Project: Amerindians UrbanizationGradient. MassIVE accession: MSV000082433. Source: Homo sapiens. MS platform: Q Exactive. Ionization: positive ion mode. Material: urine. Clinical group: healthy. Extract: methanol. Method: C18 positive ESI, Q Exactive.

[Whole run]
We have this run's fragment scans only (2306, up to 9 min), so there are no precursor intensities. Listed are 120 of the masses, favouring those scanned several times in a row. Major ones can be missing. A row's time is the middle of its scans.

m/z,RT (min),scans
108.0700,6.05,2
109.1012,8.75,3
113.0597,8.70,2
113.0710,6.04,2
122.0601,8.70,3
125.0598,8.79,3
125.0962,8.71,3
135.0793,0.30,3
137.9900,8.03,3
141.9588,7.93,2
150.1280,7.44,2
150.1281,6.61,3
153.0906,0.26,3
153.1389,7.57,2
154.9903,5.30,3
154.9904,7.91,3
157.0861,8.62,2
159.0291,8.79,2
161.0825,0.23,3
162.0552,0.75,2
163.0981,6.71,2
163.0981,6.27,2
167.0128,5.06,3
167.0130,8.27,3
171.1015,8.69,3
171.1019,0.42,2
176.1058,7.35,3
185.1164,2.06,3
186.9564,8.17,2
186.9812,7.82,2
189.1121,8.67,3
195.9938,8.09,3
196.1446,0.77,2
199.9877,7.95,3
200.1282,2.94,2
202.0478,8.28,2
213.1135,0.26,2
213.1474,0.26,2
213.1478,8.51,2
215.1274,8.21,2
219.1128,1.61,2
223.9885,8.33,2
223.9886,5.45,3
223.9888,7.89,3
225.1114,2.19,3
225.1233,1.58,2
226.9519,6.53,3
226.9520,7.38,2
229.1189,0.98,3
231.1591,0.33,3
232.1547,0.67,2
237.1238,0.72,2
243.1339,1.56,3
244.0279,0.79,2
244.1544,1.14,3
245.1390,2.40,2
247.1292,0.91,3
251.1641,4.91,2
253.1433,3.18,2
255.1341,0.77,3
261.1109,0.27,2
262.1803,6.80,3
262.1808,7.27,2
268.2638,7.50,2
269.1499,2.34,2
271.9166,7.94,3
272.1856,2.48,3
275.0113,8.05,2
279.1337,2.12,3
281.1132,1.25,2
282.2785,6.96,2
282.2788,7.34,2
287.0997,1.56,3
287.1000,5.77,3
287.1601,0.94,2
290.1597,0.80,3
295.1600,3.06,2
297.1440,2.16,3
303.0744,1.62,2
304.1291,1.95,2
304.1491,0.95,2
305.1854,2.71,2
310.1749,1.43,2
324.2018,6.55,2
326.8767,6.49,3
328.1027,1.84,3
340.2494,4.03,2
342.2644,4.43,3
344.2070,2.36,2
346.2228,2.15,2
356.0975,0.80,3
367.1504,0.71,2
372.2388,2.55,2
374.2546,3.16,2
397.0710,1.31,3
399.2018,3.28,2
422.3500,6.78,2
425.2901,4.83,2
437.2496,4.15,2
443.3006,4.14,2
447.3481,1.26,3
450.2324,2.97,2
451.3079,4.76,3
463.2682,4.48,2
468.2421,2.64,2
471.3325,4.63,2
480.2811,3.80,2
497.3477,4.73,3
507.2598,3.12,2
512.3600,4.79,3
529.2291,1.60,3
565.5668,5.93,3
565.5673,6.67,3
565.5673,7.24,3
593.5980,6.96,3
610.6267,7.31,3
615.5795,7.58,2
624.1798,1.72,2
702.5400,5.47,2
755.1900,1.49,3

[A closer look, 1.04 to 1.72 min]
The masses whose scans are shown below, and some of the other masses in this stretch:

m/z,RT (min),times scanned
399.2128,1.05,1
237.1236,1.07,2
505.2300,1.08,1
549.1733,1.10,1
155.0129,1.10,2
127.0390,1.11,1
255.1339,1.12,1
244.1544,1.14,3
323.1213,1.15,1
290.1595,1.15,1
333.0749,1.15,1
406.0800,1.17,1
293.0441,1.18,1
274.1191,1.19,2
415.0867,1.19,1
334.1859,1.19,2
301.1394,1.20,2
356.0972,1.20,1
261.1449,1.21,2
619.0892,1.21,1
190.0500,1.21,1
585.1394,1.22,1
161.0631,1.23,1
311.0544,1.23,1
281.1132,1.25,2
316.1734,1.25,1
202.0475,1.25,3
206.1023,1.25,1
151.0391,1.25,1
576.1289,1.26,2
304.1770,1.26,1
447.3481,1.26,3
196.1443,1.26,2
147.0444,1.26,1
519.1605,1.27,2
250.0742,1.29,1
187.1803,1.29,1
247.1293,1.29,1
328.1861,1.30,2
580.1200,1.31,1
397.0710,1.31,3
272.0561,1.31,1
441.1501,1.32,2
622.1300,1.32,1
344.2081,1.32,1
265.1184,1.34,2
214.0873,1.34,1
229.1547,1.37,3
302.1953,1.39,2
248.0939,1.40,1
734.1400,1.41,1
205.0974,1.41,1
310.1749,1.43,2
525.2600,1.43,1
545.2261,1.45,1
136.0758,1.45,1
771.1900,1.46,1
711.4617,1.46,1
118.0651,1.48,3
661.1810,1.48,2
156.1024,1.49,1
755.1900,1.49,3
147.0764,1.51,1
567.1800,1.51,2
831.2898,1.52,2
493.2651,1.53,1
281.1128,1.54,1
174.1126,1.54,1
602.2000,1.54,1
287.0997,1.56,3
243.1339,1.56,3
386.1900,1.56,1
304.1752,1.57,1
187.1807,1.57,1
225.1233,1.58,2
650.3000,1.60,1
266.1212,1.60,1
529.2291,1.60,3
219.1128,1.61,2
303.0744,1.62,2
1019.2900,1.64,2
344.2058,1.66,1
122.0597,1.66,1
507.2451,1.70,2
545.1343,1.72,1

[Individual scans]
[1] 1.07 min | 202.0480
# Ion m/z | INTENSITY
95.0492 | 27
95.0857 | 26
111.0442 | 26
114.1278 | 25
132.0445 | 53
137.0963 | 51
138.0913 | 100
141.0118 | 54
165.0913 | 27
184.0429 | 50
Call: Tentative composition C9H9NNaO3+. This ion alone may not settle the call. Much of the strong signal is not assigned to this ion.

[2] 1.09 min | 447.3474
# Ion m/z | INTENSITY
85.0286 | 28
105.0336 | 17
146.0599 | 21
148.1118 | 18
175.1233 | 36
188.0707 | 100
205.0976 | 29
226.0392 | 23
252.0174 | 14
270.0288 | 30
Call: Fragments with one fitting formula: 148.1118 C10H14N+, 85.0286 C4H5O2+.

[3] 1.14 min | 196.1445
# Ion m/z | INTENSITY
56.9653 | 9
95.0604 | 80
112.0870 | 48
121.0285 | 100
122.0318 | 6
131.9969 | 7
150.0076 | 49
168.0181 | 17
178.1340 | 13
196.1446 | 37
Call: Likely formula C10H17N3O ([M+H]+, ion C10H18N3O+).

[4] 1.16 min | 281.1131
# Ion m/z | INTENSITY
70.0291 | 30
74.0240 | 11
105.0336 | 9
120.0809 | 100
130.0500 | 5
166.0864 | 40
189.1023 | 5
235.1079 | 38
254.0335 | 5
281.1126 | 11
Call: [M+H]+ of C13H16N2O5; best candidate, uncertain: beta-aspartyl-phenylalanine, NC(CC(=O)NC(Cc1ccccc1)C(=O)O)C(=O)O.
Candidates for C13H16N2O5 [M+H]+, with the chance of each: beta-aspartyl-phenylalanine, NC(CC(=O)NC(Cc1ccccc1)C(=O)O)C(=O)O (0.61) | Asp-Phe, NC(CC(=O)O)C(=O)NC(Cc1ccccc1)C(=O)O (0.05) | none of these (0.34)
Fragment ions: 281.1126 = C13H17N2O5+ precursor | 235.1079 = C12H15N2O3+ loss of CH2O2 | 189.1023 = C11H13N2O+ loss of C2H4O4 | 166.0864 = C9H12NO2+ loss of C4H5NO3 | 130.0500 = C5H8NO3+ loss of C8H9NO2 | 120.0809 = C8H10N+ loss of C5H7NO5 | 105.0336 = C7H5O+ loss of C6H12N2O4 | 74.0240 = C2H4NO2+ | 70.0291 = C3H4NO+

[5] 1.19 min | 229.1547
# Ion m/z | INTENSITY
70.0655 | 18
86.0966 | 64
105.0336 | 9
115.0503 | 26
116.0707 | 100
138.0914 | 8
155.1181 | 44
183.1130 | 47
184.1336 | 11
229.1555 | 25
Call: Likely formula C11H20N2O3 ([M+H]+, ion C11H21N2O3+). Class: Carboxylic acids and derivatives.
Fragment ions: 229.1555 = C11H21N2O3+ precursor | 184.1336 = C10H18NO2+ loss of CH3NO | 183.1130 = C9H15N2O2+ loss of C2H6O | 155.1181 = C8H15N2O+ loss of C3H6O2 | 138.0914 = C8H12NO+ loss of C3H9NO2 | 116.0707 = C5H10NO2+ loss of C6H11NO | 115.0503 = C4H7N2O2+ loss of C7H14O | 105.0336 = C7H5O+ | 86.0966 = C5H12N+ loss of C6H9NO3 | 70.0655 = C4H8N+ loss of C7H13NO3

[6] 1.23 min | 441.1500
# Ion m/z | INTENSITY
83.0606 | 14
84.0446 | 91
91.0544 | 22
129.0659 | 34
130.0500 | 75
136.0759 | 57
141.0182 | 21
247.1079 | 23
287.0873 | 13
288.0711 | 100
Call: Likely formula C19H24N2O10 ([M+H]+, ion C19H25N2O10+). Class: Carboxylic acids and derivatives.
Candidates for C19H24N2O10 [M+H]+, with the chance of each: NC(=O)CCC(NC(=O)Cc1ccccc1)C(=O)OC1OC(C(=O)O)C(O)C(O)C1O (in silico) (0.13) | none of these (0.87)
Fragment ions: 288.0711 = C11H14NO8+ loss of C8H11NO2 | 287.0873 = C11H15N2O7+ loss of C8H10O3 | 247.1079 = C13H15N2O3+ loss of C6H10O7 | 141.0182 = C6H5O4+ | 136.0759 = C8H10NO+ | 130.0500 = C5H8NO3+ | 129.0659 = C5H9N2O2+ | 91.0544 = C7H7+ | 84.0446 = C4H6NO+ | 83.0606 = C4H7N2+

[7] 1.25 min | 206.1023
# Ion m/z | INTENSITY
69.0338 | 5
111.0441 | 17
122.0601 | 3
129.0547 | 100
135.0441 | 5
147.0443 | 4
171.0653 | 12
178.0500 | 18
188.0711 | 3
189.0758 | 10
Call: Likely formula C8H12O5 ([M+NH4]+, ion C8H16NO5+).
Candidates for C8H12O5 [M+NH4]+, with the chance of each: 2-[(2S,5R)-5-(carboxymethyl)oxolan-2-yl]acetic acid, O=C(O)CC1CCC(CC(=O)O)O1 (0.28) | none of these (0.72)
Fragment ions: 189.0758 = C8H13O5+ loss of NH3 | 171.0653 = C8H11O4+ loss of H2O + NH3 | 135.0441 = C8H7O2+ | 129.0547 = C6H9O3+ loss of C2H7NO2 | 111.0441 = C6H7O2+ | 69.0338 = C4H5O+ loss of C4H11NO4

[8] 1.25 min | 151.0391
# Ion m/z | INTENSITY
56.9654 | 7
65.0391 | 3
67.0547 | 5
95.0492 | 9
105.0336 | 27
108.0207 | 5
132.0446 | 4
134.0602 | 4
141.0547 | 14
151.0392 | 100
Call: The ion is C8H7O3+.
Fragment ions: 151.0392 = C8H7O3+ precursor | 108.0207 = C6H4O2+• | 105.0336 = C7H5O+ loss of CH2O2 | 95.0492 = C6H7O+ loss of C2O2 | 67.0547 = C5H7+ loss of C3O3 | 65.0391 = C5H5+ loss of C3H2O3

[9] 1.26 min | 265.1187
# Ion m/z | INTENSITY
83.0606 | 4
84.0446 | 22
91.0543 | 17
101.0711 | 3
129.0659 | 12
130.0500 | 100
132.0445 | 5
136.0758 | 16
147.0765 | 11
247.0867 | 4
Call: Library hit: Phenylacetylglutamine; C13H16N2O4; [M+H]+; NC(=O)CCC(NC(=O)Cc1ccccc1)C(=O)O.
Fragment ions: 147.0765 = C5H11N2O3+ loss of C8H6O | 136.0758 = C8H10NO+ loss of C5H7NO3 | 130.0500 = C5H8NO3+ loss of C8H9NO | 129.0659 = C5H9N2O2+ loss of C8H8O2 | 101.0711 = C4H9N2O+ loss of C9H8O3 | 91.0543 = C7H7+ benzyl/tropylium | 84.0446 = C4H6NO+ loss of C9H11NO3 | 83.0606 = C4H7N2+ loss of C9H10O4

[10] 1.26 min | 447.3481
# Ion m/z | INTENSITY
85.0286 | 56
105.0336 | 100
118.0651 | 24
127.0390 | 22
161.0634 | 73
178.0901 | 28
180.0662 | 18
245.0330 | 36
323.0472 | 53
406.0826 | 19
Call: Fragments with one fitting formula: 118.0651 C8H8N+, 85.0286 C4H5O2+.

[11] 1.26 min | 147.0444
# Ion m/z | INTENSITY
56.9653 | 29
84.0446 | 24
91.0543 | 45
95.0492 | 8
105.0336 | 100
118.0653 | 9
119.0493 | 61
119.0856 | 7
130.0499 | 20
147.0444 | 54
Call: The ion is C9H7O2+.
Fragment ions: 147.0444 = C9H7O2+ precursor | 119.0493 = C8H7O+ loss of CO | 105.0336 = C7H5O+ loss of C2H2O | 91.0543 = C7H7+ loss of C2O2

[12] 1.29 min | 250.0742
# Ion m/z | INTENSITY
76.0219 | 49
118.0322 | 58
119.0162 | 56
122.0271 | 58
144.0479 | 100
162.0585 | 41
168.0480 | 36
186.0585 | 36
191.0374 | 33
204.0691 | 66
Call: Likely formula C9H15NO5S ([M+H]+, ion C9H16NO5S+). Class: Carboxylic acids and derivatives.
Candidates for C9H15NO5S [M+H]+, with the chance of each: CC(=O)NC(CSCC(C)C(=O)O)C(=O)O (0.35) | 3-[(2R)-2-acetamido-2-carboxyethyl]sulfanylbutanoic acid, CC(=O)NC(CSC(C)CC(=O)O)C(=O)O (0.26) | none of these (0.39)
Fragment ions: 204.0691 = C8H14NO3S+ loss of CH2O2 | 191.0374 = C7H11O4S+ loss of C2H5NO | 186.0585 = C8H12NO2S+ loss of CH2O2 + H2O | 168.0480 = C8H10NOS+ | 162.0585 = C6H12NO2S+ loss of C3H4O3 | 144.0479 = C6H10NOS+ loss of C3H6O4 | 122.0271 = C3H8NO2S+ loss of C6H8O3 | 119.0162 = C4H7O2S+ loss of C5H9NO3 | 118.0322 = C4H8NOS+ loss of C5H8O4 | 76.0219 = C2H6NS+ loss of C7H10O5

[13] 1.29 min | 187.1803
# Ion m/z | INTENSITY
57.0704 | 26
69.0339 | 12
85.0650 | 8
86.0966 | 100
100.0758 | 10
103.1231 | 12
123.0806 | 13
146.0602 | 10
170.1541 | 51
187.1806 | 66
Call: Likely formula C10H22N2O ([M+H]+, ion C10H23N2O+).
Candidates for C10H22N2O [M+H]+, with the chance of each: C5:0 Cadaverine, CCCCC(=O)NCCCCCN (in silico) (0.06) | N-(5-aminopentyl)-3-methylbutanamide, CC(C)CC(=O)NCCCCCN (in silico) (0.05) | none of these (0.89)
Fragment ions: 187.1806 = C10H23N2O+ precursor | 170.1541 = C10H20NO+ loss of NH3 | 103.1231 = C5H15N2+ loss of C5H8O | 100.0758 = C5H10NO+ loss of C5H13N | 86.0966 = C5H12N+ loss of C5H11NO | 85.0650 = C5H9O+ loss of C5H14N2 | 69.0339 = C4H5O+ | 57.0704 = C4H9+ loss of C6H14N2O

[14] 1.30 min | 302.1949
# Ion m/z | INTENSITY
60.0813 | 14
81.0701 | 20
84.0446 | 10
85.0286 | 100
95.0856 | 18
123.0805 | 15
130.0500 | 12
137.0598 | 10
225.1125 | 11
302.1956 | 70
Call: CAR 8:1;O, C15H27NO5, [M+H]+; acylcarnitine by its class-specific fragments. The places of the oxygens and of any double bond are not determined.
Fragment ions: 302.1956 = C15H28NO5+ precursor | 225.1125 = C12H17O4+ | 137.0598 = C8H9O2+ | 130.0500 = C5H8NO3+ loss of C10H20O2 | 123.0805 = C8H11O+ loss of C7H17NO4 | 95.0856 = C7H11+ | 85.0286 = C4H5O2+ | 84.0446 = C4H6NO+ | 81.0701 = C6H9+ | 60.0813 = C3H10N+

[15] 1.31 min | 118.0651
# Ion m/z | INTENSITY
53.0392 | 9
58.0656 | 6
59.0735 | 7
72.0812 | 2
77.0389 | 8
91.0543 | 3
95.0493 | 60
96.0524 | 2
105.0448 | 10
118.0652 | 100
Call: Tentative composition C8H8N+.

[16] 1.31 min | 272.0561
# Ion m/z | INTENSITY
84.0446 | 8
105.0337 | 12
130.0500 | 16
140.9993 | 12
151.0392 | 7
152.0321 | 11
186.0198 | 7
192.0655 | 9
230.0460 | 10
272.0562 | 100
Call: Elutes with scan 12, and together they fit one molecule, C9H15NO5S, as [M+H]+ there and [M+Na]+ here. That would make the ion C9H15NNaO5S+.
Fragment ions: 272.0562 = C9H15NNaO5S+ precursor | 230.0460 = C7H13NNaO4S+ loss of C2H2O | 186.0198 = C5H9NNaO3S+ loss of C4H6O2 | 152.0321 = C5H7NNaO3+ loss of C4H8O2S | 151.0392 = C8H7O3+ | 130.0500 = C5H8NO3+ loss of C4H7NaO2S | 105.0337 = C7H5O+ | 84.0446 = C4H6NO+ loss of C5H9NaO4S

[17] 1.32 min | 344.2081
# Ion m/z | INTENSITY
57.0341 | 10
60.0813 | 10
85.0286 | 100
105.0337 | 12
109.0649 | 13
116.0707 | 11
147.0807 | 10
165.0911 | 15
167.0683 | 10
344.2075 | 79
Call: Lipid: CAR 10:2;O2 (C17H29NO6, [M+H]+). Only the carbons, unsaturation and extra oxygens of the chain are known.
Fragment ions: 344.2075 = C17H30NO6+ precursor | 165.0911 = C10H13O2+ loss of C7H17NO4 | 147.0807 = C10H11O+ | 116.0707 = C5H10NO2+ | 109.0649 = C7H9O+ | 105.0337 = C7H5O+ | 85.0286 = C4H5O2+ | 60.0813 = C3H10N+ | 57.0341 = C3H5O+

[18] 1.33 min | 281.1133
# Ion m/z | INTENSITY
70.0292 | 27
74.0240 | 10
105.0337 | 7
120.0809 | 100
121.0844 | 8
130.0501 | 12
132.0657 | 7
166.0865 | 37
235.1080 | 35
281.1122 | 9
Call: [M+H]+ of C13H16N2O5; best candidate, uncertain: beta-aspartyl-phenylalanine, NC(CC(=O)NC(Cc1ccccc1)C(=O)O)C(=O)O.
Candidates for C13H16N2O5 [M+H]+, with the chance of each: beta-aspartyl-phenylalanine, NC(CC(=O)NC(Cc1ccccc1)C(=O)O)C(=O)O (0.60) | Asp-Phe, NC(CC(=O)O)C(=O)NC(Cc1ccccc1)C(=O)O (0.05) | none of these (0.35)
Fragment ions: 281.1122 = C13H17N2O5+ precursor | 235.1080 = C12H15N2O3+ loss of CH2O2 | 166.0865 = C9H12NO2+ loss of C4H5NO3 | 132.0657 = C5H10NO3+ loss of C8H7NO2 | 130.0501 = C5H8NO3+ loss of C8H9NO2 | 120.0809 = C8H10N+ loss of C5H7NO5 | 105.0337 = C7H5O+ loss of C6H12N2O4 | 74.0240 = C2H4NO2+ | 70.0292 = C3H4NO+

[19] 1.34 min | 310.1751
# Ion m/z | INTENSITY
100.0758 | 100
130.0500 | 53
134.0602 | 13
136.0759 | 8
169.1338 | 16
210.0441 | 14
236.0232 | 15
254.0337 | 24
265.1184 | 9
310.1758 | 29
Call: Tentative composition C15H24N3O4+. This scan alone may not settle the call.
Fragment ions: 310.1758 = C15H24N3O4+ precursor | 265.1184 = C13H17N2O4+ loss of C2H7N | 169.1338 = C9H17N2O+ loss of C6H7NO3 | 136.0759 = C8H10NO+ loss of C7H14N2O3 | 134.0602 = C8H8NO+ loss of C7H16N2O3 | 130.0500 = C5H8NO3+ loss of C10H16N2O | 100.0758 = C5H10NO+

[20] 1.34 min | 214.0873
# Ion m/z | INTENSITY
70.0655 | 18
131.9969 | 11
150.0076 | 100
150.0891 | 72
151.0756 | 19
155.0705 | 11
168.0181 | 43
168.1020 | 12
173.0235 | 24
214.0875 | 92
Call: Tentative composition C8H17NNaO2S+. This ion alone may not settle the call.

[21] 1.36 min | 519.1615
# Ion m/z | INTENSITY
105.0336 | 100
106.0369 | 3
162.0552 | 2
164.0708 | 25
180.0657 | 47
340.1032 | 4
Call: Tentative formulas, best first: C24H27N2O11+, score 0.46; C25H31N2O6S2+, score 0.09.

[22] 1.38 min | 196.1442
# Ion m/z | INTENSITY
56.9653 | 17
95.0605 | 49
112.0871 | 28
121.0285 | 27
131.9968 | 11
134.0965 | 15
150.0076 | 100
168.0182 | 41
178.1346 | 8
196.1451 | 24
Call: Likely formula C10H17N3O ([M+H]+, ion C10H18N3O+). Much of the strong signal is not assigned to this ion.

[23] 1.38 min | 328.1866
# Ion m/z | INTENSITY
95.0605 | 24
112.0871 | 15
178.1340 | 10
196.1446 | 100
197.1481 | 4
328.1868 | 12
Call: Likely formula C15H25N3O5 ([M+H]+, ion C15H26N3O5+).
Fragment ions: 328.1868 = C15H26N3O5+ precursor | 196.1446 = C10H18N3O+ loss of C5H8O4 | 178.1340 = C10H16N3+ loss of C5H10O5 | 112.0871 = C5H10N3+ | 95.0605 = C5H7N2+

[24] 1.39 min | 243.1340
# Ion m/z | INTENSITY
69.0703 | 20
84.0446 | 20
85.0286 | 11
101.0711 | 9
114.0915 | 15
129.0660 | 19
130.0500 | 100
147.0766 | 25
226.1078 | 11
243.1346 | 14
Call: Likely formula C11H18N2O4 ([M+H]+, ion C11H19N2O4+). Class: Carboxylic acids and derivatives.
Fragment ions: 243.1346 = C11H19N2O4+ precursor | 226.1078 = C11H16NO4+ loss of NH3 | 147.0766 = C5H11N2O3+ loss of C6H8O | 130.0500 = C5H8NO3+ loss of C6H11NO | 129.0660 = C5H9N2O2+ loss of C6H10O2 | 114.0915 = C6H12NO+ loss of C5H7NO3 | 101.0711 = C4H9N2O+ loss of C7H10O3 | 85.0286 = C4H5O2+ loss of C7H14N2O2 | 84.0446 = C4H6NO+ loss of C7H13NO3 | 69.0703 = C5H9+ loss of C6H10N2O4

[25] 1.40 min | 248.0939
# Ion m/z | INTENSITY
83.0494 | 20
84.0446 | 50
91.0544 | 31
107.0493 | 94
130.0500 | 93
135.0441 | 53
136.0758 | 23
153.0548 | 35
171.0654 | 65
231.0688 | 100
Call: The ion is C10H18NO4S+.
Fragment ions: 231.0688 = C10H15O4S+ loss of NH3 | 171.0654 = C8H11O4+ loss of C2H7NS | 153.0548 = C8H9O3+ | 135.0441 = C8H7O2+ | 107.0493 = C7H7O+ | 91.0544 = C7H7+ | 83.0494 = C5H7O+ loss of C5H11NO3S

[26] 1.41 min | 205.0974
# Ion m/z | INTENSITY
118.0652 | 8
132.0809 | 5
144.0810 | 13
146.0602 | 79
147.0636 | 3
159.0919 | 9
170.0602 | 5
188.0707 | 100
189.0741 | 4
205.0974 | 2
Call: [M+H]+ of Tryptophan (C11H12N2O2); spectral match. c1(CC(N)C(=O)O)c[nH]c2ccccc12 The spectrum does not separate it from O=C(O)CNCc1c[nH]c2ccccc12.
Fragment ions: 205.0974 = C11H13N2O2+ precursor | 188.0707 = C11H10NO2+ loss of NH3 | 170.0602 = C11H8NO+ loss of H2O + NH3 | 159.0919 = C10H11N2+ loss of CH2O2 | 146.0602 = C9H8NO+ loss of C2H5NO | 144.0810 = C10H10N+ loss of CH3NO2 | 132.0809 = C9H10N+ loss of C2H3NO2 | 118.0652 = C8H8N+ loss of C3H5NO2

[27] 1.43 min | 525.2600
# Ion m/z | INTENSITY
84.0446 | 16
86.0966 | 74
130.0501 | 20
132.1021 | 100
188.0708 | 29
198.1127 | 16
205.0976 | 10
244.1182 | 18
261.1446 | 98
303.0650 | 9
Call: Fragments with one fitting formula: 130.0501 C5H8NO3+, 86.0966 C5H12N+, 84.0446 C4H6NO+. Often a marker: 86.0966 (leucine or isoleucine immonium), 84.0446 (glutamate or glutamine fragment); isomers are possible.

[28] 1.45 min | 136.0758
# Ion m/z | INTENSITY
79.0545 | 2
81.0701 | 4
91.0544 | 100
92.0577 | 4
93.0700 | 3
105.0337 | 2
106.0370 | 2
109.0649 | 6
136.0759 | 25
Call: The ion is C8H10NO+.
Fragment ions: 136.0759 = C8H10NO+ precursor | 109.0649 = C7H9O+ loss of HCN | 91.0544 = C7H7+ loss of CH3NO

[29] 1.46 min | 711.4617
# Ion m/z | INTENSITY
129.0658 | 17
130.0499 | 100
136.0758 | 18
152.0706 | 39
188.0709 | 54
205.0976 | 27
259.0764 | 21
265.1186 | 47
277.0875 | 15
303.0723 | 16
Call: Fragments with one fitting formula: 130.0499 C5H8NO3+, 129.0658 C5H9N2O2+.

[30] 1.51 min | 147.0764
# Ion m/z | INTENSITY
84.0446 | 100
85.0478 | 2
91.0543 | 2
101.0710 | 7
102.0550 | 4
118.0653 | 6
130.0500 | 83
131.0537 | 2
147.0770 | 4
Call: The ion is C5H11N2O3+. Class: Carboxylic acids and derivatives. Possibly formed in the source.
Fragment ions: 147.0770 = C5H11N2O3+ precursor | 130.0500 = C5H8NO3+ loss of NH3 | 101.0710 = C4H9N2O+ loss of CH2O2 | 84.0446 = C4H6NO+ loss of CH5NO2

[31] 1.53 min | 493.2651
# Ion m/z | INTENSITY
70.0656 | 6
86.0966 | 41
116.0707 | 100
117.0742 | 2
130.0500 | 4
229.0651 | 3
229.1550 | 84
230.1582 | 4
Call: Tentative composition C24H37N4O7+.
Fragment ions: 229.1550 = C11H21N2O3+ | 116.0707 = C5H10NO2+ | 86.0966 = C5H12N+ | 70.0656 = C4H8N+

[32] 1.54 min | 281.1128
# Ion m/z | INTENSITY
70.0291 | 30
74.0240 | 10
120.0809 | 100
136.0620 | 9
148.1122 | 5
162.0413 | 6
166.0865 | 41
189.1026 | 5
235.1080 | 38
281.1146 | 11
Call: [M+H]+ of C13H16N2O5; best candidate, uncertain: beta-aspartyl-phenylalanine, NC(CC(=O)NC(Cc1ccccc1)C(=O)O)C(=O)O.
Candidates for C13H16N2O5 [M+H]+, with the chance of each: beta-aspartyl-phenylalanine, NC(CC(=O)NC(Cc1ccccc1)C(=O)O)C(=O)O (0.61) | Asp-Phe, NC(CC(=O)O)C(=O)NC(Cc1ccccc1)C(=O)O (0.05) | none of these (0.34)
Fragment ions: 281.1146 = C13H17N2O5+ precursor | 235.1080 = C12H15N2O3+ loss of CH2O2 | 189.1026 = C11H13N2O+ loss of C2H4O4 | 166.0865 = C9H12NO2+ loss of C4H5NO3 | 148.1122 = C10H14N+ loss of C3H3NO5 | 120.0809 = C8H10N+ loss of C5H7NO5 | 74.0240 = C2H4NO2+ | 70.0291 = C3H4NO+

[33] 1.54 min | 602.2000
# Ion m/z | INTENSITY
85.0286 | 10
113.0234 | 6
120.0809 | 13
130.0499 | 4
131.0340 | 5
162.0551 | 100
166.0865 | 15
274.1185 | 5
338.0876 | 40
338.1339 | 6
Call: Fragments with one fitting formula: 120.0809 C8H10N+, 113.0234 C5H5O3+, 85.0286 C4H5O2+.

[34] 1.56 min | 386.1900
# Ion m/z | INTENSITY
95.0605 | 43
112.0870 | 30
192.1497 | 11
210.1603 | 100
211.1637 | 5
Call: Likely formula C17H27N3O7 ([M+H]+, ion C17H28N3O7+). Class: Organooxygen compounds.
Candidates for C17H27N3O7 [M+H]+, with the chance of each: CCCCCC(=O)NCCc1cncn1C1OC(C(=O)O)C(O)C(O)C1O (in silico) (0.21) | none of these (0.79)
Fragment ions: 210.1603 = C11H20N3O+ loss of C6H8O6 | 192.1497 = C11H18N3+ loss of C6H10O7 | 112.0870 = C5H10N3+ | 95.0605 = C5H7N2+

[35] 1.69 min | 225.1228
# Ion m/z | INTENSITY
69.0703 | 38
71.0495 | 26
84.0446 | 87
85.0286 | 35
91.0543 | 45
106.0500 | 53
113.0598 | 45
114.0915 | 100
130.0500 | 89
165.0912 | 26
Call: Tentative composition C11H17N2O3+.
Candidates for C11H18N2O4 [M+H-H2O]+, with the chance of each: 5-amino-2-(hex-2-enoylamino)-5-oxopentanoic acid, CCCC=CC(=O)NC(CCC(N)=O)C(=O)O (in silico) (0.18) | none of these (0.82)
Fragment ions: 165.0912 = C10H13O2+ loss of CH4N2O | 130.0500 = C5H8NO3+ loss of C6H9N | 114.0915 = C6H12NO+ loss of C5H5NO2 | 113.0598 = C6H9O2+ loss of C5H8N2O | 106.0500 = C3H8NO3+ loss of C8H9N | 91.0543 = C7H7+ loss of C4H10N2O3 | 85.0286 = C4H5O2+ loss of C7H12N2O | 84.0446 = C4H6NO+ loss of C7H11NO2 | 71.0495 = C4H7O+ loss of C7H10N2O2 | 69.0703 = C5H9+ loss of C6H8N2O3

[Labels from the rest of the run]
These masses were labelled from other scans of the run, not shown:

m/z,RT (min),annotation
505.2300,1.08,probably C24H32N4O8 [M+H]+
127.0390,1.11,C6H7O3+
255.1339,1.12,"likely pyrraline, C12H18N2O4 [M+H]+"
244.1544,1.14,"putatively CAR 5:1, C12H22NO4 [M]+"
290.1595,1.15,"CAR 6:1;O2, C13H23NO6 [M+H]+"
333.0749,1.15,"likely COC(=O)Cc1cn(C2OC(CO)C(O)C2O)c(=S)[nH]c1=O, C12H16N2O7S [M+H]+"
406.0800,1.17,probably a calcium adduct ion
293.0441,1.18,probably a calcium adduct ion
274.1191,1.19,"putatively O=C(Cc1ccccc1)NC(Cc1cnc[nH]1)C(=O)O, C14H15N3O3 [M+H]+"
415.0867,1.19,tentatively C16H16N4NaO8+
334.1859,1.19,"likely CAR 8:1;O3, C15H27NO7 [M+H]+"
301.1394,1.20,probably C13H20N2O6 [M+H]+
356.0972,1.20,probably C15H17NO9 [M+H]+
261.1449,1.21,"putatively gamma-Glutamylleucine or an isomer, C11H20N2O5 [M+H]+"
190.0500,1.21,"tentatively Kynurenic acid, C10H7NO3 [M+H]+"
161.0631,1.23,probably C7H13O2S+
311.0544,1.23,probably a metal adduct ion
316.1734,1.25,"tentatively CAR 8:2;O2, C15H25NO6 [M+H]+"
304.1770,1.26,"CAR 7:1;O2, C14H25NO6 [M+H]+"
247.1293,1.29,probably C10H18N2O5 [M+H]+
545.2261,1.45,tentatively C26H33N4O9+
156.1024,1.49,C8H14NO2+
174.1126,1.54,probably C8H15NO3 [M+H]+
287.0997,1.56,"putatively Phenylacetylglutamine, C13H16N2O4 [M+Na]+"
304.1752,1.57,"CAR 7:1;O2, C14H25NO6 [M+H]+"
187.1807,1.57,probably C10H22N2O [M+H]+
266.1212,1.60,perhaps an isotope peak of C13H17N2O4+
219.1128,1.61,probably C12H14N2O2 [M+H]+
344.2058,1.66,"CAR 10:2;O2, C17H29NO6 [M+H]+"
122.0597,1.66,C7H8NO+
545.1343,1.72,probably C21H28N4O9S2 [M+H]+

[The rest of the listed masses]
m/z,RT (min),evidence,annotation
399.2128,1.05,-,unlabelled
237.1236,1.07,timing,probably [M+H-H2O]+ of the molecule that gives 255.1339 (likely pyrraline)
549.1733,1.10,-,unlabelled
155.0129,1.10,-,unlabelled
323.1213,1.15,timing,probably [M+Na]+ of the molecule that gives 301.1394 (C13H20N2O6)
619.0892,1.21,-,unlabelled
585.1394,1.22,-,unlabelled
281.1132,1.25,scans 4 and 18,"tentatively beta-aspartyl-phenylalanine, C13H16N2O5 [M+H]+"
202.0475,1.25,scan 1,tentatively C9H9NNaO3+ (the spectrum may be mixed)
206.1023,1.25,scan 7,probably C8H12O5 [M+NH4]+
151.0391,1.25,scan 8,C8H7O3+
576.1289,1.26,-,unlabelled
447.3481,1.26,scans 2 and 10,unlabelled
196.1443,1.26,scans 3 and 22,probably C10H17N3O [M+H]+
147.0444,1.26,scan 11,C9H7O2+
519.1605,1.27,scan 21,unlabelled
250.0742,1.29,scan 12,probably C9H15NO5S [M+H]+
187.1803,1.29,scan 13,probably C10H22N2O [M+H]+
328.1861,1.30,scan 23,probably C15H25N3O5 [M+H]+
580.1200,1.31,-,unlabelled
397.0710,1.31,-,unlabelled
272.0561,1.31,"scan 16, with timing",probably [M+Na]+ of the molecule that gives 250.0742 (C9H15NO5S)
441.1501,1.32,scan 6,probably C19H24N2O10 [M+H]+
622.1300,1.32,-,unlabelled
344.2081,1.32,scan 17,"CAR 10:2;O2, C17H29NO6 [M+H]+"
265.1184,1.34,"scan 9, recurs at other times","putatively Phenylacetylglutamine, C13H16N2O4 [M+H]+ (perhaps background, or a peak's tail)"
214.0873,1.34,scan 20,tentatively C8H17NNaO2S+
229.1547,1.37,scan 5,probably C11H20N2O3 [M+H]+
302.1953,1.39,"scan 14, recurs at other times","CAR 8:1;O, C15H27NO5 [M+H]+ (perhaps background, or a peak's tail)"
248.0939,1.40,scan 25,C10H18NO4S+
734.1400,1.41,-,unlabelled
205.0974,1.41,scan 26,"putatively Tryptophan or an isomer, C11H12N2O2 [M+H]+"
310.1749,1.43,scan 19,tentatively C15H24N3O4+
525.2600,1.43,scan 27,unlabelled
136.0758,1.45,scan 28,C8H10NO+
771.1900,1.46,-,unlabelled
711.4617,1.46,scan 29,unlabelled
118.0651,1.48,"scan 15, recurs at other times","tentatively C8H8N+ (perhaps background, or a peak's tail)"
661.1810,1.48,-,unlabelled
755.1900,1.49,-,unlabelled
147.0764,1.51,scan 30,C5H11N2O3+
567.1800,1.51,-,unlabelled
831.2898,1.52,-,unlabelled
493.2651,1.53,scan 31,tentatively C24H37N4O7+
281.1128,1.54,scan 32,"tentatively beta-aspartyl-phenylalanine, C13H16N2O5 [M+H]+"
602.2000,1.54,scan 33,unlabelled
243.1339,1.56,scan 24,probably C11H18N2O4 [M+H]+
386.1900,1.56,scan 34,probably C17H27N3O7 [M+H]+
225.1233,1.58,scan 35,tentatively C11H17N2O3+
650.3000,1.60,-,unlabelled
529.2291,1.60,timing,probably [2M+H]+ of the molecule that gives 287.0997 (putatively Phenylacetylglutamine)
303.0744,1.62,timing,probably [M+K]+ of the molecule that gives 287.0997 (putatively Phenylacetylglutamine)
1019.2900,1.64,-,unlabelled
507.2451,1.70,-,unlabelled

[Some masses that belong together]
- At 1.12 min, 2 masses probably come from one molecule, likely pyrraline (C12H18N2O4): 255.1339 [M+H]+ and 237.1236 [M+H-H2O]+.
- At 1.20 min, 2 masses probably come from one molecule, C13H20N2O6: 301.1394 [M+H]+ and 323.1213 [M+Na]+.
- At 1.29 min, 2 masses probably come from one molecule, C9H15NO5S: 250.0742 [M+H]+ and 272.0561 [M+Na]+.
- At 1.56 min, 3 masses probably come from one molecule, putatively Phenylacetylglutamine (C13H16N2O4): 287.0997 [M+Na]+, 303.0744 [M+K]+ and 529.2291 [2M+H]+.